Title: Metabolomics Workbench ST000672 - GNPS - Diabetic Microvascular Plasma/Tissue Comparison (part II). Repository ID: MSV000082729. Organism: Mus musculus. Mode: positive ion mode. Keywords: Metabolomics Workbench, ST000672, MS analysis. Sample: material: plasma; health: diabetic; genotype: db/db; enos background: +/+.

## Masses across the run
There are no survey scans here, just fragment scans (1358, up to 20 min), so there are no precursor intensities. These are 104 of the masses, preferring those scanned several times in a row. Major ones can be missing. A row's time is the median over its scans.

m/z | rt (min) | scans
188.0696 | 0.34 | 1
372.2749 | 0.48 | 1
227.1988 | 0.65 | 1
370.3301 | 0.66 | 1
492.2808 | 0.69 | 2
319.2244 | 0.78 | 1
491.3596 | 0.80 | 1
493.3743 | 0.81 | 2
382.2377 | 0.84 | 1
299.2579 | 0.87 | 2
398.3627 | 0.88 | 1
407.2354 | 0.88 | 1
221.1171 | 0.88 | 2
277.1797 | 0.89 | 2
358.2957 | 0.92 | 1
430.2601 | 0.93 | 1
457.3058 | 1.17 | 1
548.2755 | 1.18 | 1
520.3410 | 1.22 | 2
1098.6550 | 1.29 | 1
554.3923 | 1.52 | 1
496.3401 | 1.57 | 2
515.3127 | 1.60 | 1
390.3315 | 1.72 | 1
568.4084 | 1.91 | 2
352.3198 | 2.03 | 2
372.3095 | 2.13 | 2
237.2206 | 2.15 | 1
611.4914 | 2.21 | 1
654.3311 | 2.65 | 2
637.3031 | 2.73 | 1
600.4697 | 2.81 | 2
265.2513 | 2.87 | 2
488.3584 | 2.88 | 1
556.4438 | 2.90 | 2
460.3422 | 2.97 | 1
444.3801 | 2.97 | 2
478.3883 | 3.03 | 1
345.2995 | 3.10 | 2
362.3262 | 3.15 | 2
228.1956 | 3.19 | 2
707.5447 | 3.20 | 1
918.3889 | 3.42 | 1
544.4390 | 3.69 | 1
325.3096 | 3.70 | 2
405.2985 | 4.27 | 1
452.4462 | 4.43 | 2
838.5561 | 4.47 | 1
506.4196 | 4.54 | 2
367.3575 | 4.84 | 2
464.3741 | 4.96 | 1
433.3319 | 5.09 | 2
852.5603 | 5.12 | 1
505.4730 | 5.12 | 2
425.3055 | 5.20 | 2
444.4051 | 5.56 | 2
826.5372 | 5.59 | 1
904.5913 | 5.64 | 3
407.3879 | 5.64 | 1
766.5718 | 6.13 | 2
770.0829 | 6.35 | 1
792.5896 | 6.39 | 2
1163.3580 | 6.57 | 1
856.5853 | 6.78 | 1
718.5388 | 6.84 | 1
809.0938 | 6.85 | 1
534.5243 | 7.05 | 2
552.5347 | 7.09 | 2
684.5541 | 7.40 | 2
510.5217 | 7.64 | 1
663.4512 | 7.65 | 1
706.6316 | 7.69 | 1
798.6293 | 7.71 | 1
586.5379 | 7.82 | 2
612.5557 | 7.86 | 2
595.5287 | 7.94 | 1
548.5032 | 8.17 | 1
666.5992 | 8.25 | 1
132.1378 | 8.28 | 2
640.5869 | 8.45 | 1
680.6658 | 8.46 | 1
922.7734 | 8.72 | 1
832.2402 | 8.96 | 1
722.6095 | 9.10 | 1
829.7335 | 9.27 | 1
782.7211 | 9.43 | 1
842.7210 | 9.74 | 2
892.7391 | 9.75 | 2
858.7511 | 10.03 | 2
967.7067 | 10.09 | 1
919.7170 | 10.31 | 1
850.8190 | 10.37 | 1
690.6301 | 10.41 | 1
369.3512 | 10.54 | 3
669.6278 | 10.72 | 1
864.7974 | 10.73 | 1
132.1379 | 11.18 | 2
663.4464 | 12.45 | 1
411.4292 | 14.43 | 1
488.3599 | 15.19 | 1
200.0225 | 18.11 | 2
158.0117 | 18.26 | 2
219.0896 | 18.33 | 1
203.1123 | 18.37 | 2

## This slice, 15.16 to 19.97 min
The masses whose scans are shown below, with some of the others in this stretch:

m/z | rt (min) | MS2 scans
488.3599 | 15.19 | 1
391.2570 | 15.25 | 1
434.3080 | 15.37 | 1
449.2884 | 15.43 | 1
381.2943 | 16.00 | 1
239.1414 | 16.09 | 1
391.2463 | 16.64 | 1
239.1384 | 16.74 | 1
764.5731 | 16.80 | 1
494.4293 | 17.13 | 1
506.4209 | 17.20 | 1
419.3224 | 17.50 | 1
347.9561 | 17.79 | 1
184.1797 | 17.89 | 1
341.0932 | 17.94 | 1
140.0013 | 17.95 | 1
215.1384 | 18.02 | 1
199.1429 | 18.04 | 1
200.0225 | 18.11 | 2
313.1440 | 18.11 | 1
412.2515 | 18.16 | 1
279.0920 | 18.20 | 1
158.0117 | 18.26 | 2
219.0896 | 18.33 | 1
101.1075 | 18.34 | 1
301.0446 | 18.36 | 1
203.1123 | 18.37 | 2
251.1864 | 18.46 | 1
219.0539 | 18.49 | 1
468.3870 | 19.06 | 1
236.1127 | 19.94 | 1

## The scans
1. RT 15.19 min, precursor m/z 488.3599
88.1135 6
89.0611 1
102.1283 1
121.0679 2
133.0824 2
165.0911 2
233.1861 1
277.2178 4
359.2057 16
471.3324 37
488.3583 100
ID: [M+NH4]+ of C26H46O7; a weak lead is CC(C)(C)CC(C)(C)c1ccc(OCCOCCOCCOCCOCCOCCO)cc1 or something close to it.
Peak formulas, by exact mass: 488.3583 = precursor | 471.3324 = C26H47O7+ | 359.2057 = C18H31O7+ | 165.0911 = C10H13O2+
Structure candidates for C26H46O7 [M+NH4]+, most likely first: CC(C)(C)CC(C)(C)c1ccc(OCCOCCOCCOCCOCCOCCO)cc1 0.45 | none of these 0.55

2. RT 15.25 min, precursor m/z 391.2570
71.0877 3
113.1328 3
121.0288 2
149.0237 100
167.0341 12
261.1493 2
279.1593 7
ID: Candidate ion formulas, none certain: C22H35N2O4+, score 0.22. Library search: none.

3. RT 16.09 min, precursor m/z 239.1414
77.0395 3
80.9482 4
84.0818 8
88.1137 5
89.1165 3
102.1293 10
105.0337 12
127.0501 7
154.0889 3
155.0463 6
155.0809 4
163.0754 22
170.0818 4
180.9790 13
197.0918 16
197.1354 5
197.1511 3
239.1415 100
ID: Fragments with one fitting formula: 84.0818 C5H10N+, 77.0395 C6H5+. Possible markers: 84.0818 (lysine or pipecolate immonium). No confident formula. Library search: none.

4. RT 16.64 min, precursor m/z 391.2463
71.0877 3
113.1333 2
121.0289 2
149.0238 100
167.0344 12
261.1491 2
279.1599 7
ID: Candidate ion formulas, none certain: C23H35O5+, score 0.42. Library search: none.

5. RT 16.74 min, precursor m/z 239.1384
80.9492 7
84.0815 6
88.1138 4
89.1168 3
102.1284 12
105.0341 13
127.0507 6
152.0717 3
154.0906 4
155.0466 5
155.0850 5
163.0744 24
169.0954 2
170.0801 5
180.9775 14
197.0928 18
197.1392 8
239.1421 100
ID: Mass differences fit C3H6 to 197.0928. Fragments with one fitting formula: 152.0717 C8H10NO2+, 102.1284 C6H16N+, 84.0815 C5H10N+. Possible markers: 84.0815 (lysine or pipecolate immonium). No confident formula. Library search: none.

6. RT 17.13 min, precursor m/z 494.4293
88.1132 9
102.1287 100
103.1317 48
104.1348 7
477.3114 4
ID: Fragments with one fitting formula: 102.1287 C6H16N+, 88.1132 C5H14N+. No confident formula. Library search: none.

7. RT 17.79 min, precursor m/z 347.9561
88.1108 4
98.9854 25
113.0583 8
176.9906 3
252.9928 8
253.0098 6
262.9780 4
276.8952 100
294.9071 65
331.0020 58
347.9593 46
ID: Reads as inorganic or metal-containing ion.

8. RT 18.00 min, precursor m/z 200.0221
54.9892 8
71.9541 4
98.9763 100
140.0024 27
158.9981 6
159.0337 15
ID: Reads as calcium adduct ion (CaC6H10NO4+).

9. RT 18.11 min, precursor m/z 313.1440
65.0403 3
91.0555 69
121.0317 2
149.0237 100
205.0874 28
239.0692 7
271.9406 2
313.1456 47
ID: [M+H]+ of C19H20O4; a weak lead is Benzyl butyl phthalate, CCCCOC(=O)c1ccccc1C(=O)OCc1ccccc1 or something close to it. This spectrum alone may not be enough to confirm it.
Peak formulas, by exact mass: 313.1456 = precursor | 205.0874 = C12H13O3+ | 149.0237 = C8H5O3+

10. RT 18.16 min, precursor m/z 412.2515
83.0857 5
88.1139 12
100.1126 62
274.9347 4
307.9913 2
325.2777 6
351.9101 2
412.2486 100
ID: Fragments with one fitting formula: 100.1126 C6H14N+, 83.0857 C6H11+. Candidate ion formulas, none certain: C22H38NO4S+, score 0.28; C25H35ClN3+, score 0.11. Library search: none.

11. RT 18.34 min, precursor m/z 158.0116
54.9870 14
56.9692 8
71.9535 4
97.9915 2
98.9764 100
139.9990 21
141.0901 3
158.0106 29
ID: Reads as inorganic or metal-containing ion.

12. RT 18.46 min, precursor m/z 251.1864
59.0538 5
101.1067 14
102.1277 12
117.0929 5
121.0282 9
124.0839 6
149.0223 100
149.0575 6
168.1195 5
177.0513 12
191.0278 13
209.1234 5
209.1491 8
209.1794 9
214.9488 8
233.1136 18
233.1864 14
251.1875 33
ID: Fragments with one fitting formula: 102.1277 C6H16N+, 101.1067 C5H13N2+. No confident formula. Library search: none.

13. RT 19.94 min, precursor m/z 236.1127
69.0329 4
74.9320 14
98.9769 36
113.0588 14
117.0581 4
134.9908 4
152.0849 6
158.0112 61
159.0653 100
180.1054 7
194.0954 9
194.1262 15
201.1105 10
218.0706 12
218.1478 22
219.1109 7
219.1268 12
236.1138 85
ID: [M+NH4]+ of C9H14O6; probably triacetin, CC(=O)OCC(COC(C)=O)OC(C)=O or a near isomer.

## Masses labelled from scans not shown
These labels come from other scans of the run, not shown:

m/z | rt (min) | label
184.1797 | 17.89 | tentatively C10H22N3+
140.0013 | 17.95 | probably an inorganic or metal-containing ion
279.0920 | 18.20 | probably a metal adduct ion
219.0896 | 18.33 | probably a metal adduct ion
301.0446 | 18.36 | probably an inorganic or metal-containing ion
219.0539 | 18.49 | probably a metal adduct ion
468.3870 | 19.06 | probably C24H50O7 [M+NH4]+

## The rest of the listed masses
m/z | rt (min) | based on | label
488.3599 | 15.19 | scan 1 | tentatively CC(C)(C)CC(C)(C)c1ccc(OCCOCCOCCOCCOCCOCCO)cc1 or an isomer, C26H46O7 [M+NH4]+, usually a lab contaminant
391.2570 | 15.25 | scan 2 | not assigned
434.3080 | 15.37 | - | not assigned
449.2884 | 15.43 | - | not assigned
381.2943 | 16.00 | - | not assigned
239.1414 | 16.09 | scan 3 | not assigned
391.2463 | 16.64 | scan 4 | not assigned
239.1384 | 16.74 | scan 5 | not assigned
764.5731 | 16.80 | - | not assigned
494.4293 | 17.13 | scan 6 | not assigned
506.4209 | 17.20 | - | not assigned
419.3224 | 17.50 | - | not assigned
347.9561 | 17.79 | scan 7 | probably an inorganic or metal-containing ion
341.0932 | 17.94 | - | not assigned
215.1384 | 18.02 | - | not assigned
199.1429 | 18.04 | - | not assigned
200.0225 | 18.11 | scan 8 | probably a calcium adduct ion
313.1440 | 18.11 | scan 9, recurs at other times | tentatively Benzyl butyl phthalate or an isomer, C19H20O4 [M+H]+, usually a lab contaminant (perhaps background, or a peak's tail)
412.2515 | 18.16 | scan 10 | not assigned
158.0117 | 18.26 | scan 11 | probably an inorganic or metal-containing ion
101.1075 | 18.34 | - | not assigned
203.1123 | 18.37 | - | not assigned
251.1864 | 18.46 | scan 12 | not assigned
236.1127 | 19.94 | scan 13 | likely triacetin or an isomer, C9H14O6 [M+NH4]+